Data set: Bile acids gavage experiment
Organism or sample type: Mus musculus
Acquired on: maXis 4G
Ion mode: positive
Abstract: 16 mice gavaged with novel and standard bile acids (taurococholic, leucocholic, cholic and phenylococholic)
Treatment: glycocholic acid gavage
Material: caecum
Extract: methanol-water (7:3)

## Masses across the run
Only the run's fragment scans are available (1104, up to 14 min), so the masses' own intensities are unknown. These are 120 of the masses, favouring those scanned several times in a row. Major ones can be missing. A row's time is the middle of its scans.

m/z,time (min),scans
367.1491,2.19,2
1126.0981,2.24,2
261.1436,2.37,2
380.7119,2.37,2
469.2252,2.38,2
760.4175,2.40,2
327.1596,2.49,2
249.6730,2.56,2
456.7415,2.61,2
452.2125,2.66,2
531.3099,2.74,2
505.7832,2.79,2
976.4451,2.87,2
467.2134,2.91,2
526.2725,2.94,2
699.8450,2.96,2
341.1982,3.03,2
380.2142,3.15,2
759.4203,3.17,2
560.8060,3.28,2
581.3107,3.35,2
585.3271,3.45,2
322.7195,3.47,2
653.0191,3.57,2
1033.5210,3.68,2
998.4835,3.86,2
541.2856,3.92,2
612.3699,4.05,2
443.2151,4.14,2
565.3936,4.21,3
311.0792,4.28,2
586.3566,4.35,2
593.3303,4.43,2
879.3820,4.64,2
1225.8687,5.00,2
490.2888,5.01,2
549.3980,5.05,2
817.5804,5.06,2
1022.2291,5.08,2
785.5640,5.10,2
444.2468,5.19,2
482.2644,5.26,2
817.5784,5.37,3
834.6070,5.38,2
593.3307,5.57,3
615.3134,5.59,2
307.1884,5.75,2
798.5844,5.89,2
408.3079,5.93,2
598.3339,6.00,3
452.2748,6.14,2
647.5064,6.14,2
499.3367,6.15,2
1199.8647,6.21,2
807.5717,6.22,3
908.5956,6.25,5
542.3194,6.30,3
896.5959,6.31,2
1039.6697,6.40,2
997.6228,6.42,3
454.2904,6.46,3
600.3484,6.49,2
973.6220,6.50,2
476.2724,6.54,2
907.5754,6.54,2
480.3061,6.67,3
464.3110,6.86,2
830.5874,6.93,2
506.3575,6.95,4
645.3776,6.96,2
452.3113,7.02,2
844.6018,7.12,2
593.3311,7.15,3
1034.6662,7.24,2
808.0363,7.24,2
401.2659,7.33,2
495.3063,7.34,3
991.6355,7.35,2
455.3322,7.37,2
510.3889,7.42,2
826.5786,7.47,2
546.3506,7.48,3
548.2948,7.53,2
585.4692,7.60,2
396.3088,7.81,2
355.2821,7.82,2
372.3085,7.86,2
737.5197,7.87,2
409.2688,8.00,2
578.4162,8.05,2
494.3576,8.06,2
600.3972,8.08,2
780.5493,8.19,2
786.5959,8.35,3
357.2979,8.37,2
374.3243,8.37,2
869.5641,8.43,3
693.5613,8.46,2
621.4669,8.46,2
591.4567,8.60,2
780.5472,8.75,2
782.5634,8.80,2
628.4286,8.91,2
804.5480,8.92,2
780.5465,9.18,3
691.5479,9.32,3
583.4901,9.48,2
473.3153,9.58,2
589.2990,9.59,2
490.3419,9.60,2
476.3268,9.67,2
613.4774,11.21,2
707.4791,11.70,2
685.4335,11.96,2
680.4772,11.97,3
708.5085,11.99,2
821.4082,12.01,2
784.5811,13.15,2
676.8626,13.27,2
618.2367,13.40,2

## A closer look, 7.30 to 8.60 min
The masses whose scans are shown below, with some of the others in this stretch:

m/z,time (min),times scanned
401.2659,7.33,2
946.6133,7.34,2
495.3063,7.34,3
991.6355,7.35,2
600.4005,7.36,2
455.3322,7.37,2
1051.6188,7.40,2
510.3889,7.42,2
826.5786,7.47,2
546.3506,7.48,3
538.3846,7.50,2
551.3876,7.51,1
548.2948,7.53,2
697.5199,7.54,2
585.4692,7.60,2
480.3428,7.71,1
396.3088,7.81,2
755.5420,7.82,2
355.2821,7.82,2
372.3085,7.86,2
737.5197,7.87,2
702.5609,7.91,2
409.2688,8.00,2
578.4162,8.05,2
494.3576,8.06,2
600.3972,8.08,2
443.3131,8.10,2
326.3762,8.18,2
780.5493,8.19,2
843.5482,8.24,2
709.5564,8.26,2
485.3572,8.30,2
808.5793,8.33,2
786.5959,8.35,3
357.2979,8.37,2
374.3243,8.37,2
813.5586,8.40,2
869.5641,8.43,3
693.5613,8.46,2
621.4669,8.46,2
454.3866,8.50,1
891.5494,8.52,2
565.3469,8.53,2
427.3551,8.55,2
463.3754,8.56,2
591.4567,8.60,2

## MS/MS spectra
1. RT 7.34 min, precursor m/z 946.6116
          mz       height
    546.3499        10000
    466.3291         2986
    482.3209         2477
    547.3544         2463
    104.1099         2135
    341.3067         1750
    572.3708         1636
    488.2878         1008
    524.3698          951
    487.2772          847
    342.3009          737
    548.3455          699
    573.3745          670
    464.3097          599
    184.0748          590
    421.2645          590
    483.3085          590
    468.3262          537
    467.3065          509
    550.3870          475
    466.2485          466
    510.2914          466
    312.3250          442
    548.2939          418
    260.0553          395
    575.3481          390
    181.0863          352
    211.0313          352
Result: Ion formula probably C46H94NO14P2+. Another ion of the same compound would help confirm this.

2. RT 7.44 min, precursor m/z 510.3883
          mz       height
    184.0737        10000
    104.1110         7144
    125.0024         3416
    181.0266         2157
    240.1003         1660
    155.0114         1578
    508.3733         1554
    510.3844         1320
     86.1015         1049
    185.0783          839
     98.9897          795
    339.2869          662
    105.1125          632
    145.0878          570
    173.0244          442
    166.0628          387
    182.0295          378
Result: C26H57NO6P+; most likely C26H56NO6P as [M+H]+. No structure assigned. (p = 0.95). Likely class: Glycerophospholipids.
Annotated peaks: 240.1003 = C8H19NO5P+; 184.0737 = C5H15NO4P+; 181.0266 = C5H10O5P+; 155.0114 = C3H8O5P+

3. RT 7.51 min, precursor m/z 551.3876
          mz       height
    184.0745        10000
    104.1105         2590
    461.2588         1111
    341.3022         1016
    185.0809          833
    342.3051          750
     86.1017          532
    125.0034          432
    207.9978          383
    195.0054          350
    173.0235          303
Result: Lipid LPC 20:1 (C28H56NO7P, [M+H]+); chains and positions are not fixed. What was isolated is the M+1 isotope of that ion. (p = 0.91)

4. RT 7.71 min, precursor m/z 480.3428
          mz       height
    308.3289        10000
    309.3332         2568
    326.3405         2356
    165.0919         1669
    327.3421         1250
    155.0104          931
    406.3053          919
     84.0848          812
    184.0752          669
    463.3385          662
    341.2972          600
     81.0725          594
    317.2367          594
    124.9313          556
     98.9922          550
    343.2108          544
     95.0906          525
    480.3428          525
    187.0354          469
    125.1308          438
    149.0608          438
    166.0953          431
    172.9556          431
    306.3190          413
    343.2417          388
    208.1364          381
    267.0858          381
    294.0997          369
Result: Ion formula C24H51NO6P+; adduct and structure open.

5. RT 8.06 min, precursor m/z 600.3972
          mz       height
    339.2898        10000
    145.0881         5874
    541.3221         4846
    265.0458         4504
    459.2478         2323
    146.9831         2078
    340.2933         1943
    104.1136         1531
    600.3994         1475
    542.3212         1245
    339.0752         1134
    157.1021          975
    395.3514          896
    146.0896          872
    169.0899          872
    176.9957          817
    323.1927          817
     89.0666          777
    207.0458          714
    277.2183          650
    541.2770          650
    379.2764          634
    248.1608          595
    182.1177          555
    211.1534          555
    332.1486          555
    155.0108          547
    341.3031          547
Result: Ion formula probably C30H60NNaO7P+. (p = 0.56). Likely class: Glycerophospholipids.
Annotated peaks: 600.3994 = precursor; 542.3212 = C26H50NNaO7P+ (loss of C4H10); 459.2478 = C21H41NaO7P+; 339.2898 = C21H39O3+; 265.0458 = C7H15NaO7P+; 182.1177 = C10H16NO2+; 157.1021 = C12H13+; 145.0881 = C10H11N+•

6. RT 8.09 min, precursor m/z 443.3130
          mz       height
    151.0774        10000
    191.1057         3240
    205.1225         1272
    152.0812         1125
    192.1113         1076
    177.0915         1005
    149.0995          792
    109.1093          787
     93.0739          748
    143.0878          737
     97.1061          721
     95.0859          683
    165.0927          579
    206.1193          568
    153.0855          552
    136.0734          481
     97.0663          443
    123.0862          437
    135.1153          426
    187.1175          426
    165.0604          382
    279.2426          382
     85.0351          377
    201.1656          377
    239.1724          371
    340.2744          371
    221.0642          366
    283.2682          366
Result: Ion formula probably C28H43O4+. This scan alone may not settle the call. Much of the strong signal is not assigned to this ion.

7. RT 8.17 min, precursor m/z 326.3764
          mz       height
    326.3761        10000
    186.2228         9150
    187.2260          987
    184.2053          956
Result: Candidate ion formulas, none certain: C22H48N+ 0.70. Under C22H48N+: fragments: 186.2228 C12H28N+, 184.2053 C12H26N+. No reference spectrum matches.

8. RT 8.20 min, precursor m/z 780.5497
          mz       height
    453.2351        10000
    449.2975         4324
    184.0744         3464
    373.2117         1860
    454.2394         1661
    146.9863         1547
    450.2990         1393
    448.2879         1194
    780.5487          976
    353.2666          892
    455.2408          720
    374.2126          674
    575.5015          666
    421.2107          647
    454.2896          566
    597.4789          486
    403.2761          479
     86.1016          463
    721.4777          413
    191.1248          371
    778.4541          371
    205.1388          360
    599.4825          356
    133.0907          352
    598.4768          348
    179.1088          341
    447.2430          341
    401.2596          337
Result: Ion formula probably C44H79NO8P+.

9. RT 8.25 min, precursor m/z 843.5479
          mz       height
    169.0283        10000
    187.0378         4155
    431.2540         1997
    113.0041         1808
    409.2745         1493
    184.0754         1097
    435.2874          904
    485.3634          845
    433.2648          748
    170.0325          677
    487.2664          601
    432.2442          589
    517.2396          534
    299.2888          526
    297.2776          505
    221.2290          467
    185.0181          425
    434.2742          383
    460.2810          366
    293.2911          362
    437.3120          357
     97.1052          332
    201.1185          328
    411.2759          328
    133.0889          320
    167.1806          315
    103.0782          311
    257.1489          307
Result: Ion formula probably C44H80N2O11P+. Another ion of the same compound would help confirm this. (p = 0.54).
Annotated peaks: 485.3634 = C31H49O4+; 409.2745 = C27H37O3+; 187.0378 = C4H12O6P+; 184.0754 = C12H10NO+

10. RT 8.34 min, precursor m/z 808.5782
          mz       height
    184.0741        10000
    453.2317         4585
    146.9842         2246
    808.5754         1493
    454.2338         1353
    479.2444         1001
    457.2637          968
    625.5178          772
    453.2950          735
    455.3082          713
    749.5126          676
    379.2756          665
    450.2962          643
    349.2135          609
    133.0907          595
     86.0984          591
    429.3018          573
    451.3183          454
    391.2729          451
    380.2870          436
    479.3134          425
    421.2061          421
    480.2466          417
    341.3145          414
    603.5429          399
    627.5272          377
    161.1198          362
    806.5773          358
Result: Ion formula C44H84NNaO8P+; adduct and structure open. (p = 0.94). Likely class: Glycerophospholipids. Another ion of the same compound would help confirm this.
Annotated peaks: 808.5754 = precursor; 749.5126 = C41H75NaO8P+ (loss of C3H9N); 451.3183 = C23H48O6P+; 450.2962 = C20H46NNaO6P+; 429.3018 = C27H41O4+; 146.9842 = C4H4O4P+

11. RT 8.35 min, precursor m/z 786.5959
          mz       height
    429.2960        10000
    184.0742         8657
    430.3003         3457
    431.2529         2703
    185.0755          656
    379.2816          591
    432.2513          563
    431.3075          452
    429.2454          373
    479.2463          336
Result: Ion formula C44H85NO8P+; adduct and structure open.

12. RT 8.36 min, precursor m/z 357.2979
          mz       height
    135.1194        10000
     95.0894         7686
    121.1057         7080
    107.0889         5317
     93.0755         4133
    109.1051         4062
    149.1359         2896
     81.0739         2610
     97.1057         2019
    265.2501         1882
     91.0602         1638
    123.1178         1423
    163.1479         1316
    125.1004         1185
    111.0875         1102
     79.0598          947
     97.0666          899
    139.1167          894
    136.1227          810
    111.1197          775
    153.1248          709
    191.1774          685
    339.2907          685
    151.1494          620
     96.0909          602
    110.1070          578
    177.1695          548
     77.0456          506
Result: Ion formula C21H41O4+; adduct and structure open. Much of the strong signal is not assigned to this ion.

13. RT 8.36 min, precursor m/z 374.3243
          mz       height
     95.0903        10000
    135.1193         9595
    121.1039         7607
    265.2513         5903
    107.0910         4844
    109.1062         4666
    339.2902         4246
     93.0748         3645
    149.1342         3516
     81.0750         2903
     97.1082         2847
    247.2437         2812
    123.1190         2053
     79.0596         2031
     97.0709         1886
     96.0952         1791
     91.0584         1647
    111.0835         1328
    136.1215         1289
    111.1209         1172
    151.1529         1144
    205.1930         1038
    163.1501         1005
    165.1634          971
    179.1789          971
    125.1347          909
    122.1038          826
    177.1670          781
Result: Ion formula C21H44NO4+; adduct and structure open. Another ion of the same compound would help confirm this. Much of the strong signal is not assigned to this ion.

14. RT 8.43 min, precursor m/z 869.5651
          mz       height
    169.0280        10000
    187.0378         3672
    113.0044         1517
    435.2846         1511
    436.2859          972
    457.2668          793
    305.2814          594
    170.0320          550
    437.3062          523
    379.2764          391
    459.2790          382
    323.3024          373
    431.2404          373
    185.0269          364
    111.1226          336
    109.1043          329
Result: Ion formula probably C46H82N2O11P+. Another ion of the same compound would help confirm this. (p = 0.61).
Annotated peaks: 437.3062 = C29H41O3+; 436.2859 = C28H38NO3+; 435.2846 = C24H39N2O5+; 305.2814 = C16H37N2O3+; 187.0378 = C4H12O6P+

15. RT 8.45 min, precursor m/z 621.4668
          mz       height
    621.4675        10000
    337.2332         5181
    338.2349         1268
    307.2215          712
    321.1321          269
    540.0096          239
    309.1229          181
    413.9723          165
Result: Ion formula probably C35H66NaO7+. This scan alone may not settle the call.

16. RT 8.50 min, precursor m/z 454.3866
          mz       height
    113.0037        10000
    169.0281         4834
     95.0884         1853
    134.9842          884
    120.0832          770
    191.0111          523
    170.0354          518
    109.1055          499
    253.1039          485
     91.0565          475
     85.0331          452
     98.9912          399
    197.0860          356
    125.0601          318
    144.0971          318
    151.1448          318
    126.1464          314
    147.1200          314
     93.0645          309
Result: Ion formula probably C27H52NO4+. Much of the strong signal is not assigned to this ion.

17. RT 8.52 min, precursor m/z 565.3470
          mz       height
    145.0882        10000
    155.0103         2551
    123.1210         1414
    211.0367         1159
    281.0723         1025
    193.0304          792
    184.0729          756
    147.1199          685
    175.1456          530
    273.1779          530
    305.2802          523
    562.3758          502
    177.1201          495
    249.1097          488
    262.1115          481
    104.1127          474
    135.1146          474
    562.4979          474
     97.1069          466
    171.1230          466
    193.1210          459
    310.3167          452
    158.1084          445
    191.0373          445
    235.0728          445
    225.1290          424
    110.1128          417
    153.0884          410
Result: Ion formula probably C28H54O9P+. Much of the strong signal is not assigned to this ion.

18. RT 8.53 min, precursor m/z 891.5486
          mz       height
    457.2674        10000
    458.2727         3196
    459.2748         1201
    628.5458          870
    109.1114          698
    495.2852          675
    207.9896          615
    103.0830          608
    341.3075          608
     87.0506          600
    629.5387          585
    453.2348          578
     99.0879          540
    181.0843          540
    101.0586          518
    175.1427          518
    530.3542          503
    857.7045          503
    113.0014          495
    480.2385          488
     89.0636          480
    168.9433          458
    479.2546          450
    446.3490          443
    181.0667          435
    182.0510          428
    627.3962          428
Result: Ion formula probably C44H86NaO12P2+. Another ion of the same compound would help confirm this. (p = 0.68).
Annotated peaks: 181.0843 = C8H14NaO3+

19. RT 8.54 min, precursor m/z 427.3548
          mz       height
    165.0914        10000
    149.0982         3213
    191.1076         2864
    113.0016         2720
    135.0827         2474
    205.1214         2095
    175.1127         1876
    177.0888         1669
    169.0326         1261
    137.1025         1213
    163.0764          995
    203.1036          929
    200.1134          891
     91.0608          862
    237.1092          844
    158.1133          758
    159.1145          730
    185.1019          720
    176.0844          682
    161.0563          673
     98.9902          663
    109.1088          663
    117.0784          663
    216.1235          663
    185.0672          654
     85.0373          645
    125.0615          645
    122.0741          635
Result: C29H47O2+; most likely C29H46O2 as [M+H]+. No structure assigned. (p = 0.76). Likely class: Prenol lipids.
Structure candidates for C29H46O2 [M+H]+, most likely first: CC(C)=CCCC(C)=CCCC(C)CCCC1(C)CCc2c(C)c(O)c(C)c(C)c2O1, p=0.06; CC(C)=CCCC(C)CCCC(C)=CCCC1(C)CCc2c(C)c(O)c(C)c(C)c2O1 (in silico), p=0.04; something else, p=0.90
Annotated peaks: 191.1076 = C12H15O2+; 175.1127 = C12H15O+; 165.0914 = C10H13O2+; 163.0764 = C10H11O2+

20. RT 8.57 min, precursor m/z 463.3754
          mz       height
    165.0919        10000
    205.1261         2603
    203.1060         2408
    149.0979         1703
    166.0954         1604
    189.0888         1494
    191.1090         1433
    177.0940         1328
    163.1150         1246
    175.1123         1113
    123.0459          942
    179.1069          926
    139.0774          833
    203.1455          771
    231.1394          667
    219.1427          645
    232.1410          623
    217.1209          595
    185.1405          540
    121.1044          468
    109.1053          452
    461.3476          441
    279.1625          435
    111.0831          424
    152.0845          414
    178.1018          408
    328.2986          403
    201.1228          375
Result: C29H51O4+; most likely C29H50O4 as [M+H]+. No structure assigned. (p = 0.78). Likely class: Prenol lipids.
Annotated peaks: 231.1394 = C15H19O2+; 203.1060 = C13H15O2+; 179.1069 = C11H15O2+; 175.1123 = C12H15O+; 165.0919 = C10H13O2+

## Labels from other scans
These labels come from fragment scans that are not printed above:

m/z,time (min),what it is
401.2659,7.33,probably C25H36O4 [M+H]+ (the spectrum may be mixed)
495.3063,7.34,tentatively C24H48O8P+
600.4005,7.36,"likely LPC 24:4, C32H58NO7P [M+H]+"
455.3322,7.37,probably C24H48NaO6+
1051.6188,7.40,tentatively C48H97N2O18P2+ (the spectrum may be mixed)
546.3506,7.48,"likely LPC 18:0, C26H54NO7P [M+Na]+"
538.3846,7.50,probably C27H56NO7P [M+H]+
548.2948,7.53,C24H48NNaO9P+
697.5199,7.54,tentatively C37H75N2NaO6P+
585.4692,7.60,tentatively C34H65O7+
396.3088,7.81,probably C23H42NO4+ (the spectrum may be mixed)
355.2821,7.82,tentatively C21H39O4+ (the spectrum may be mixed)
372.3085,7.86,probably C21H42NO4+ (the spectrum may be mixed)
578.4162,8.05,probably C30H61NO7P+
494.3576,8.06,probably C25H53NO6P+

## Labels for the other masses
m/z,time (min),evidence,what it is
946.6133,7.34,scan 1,tentatively C46H94NO14P2+
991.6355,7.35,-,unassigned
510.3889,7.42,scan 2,probably C26H56NO6P [M+H]+
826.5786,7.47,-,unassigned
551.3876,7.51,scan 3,perhaps an isotope peak of C28H57NO7P+
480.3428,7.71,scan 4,probably C24H51NO6P+
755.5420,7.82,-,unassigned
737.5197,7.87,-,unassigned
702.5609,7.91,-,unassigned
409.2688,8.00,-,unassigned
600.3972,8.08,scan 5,tentatively C30H60NNaO7P+
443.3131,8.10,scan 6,tentatively C28H43O4+ (the spectrum may be mixed)
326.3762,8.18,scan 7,unassigned
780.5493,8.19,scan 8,tentatively C44H79NO8P+
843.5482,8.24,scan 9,tentatively C44H80N2O11P+
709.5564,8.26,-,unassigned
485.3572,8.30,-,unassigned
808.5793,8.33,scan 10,probably C44H84NNaO8P+
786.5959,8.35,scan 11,probably C44H85NO8P+
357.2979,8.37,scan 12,probably C21H41O4+ (the spectrum may be mixed)
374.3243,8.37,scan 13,probably C21H44NO4+ (the spectrum may be mixed)
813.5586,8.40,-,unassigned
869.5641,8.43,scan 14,tentatively C46H82N2O11P+
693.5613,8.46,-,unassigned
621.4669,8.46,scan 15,tentatively C35H66NaO7+
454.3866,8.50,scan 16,tentatively C27H52NO4+ (the spectrum may be mixed)
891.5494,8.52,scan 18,tentatively C44H86NaO12P2+
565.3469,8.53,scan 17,tentatively C28H54O9P+ (the spectrum may be mixed)
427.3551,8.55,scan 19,probably C29H46O2 [M+H]+
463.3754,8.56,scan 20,probably C29H50O4 [M+H]+
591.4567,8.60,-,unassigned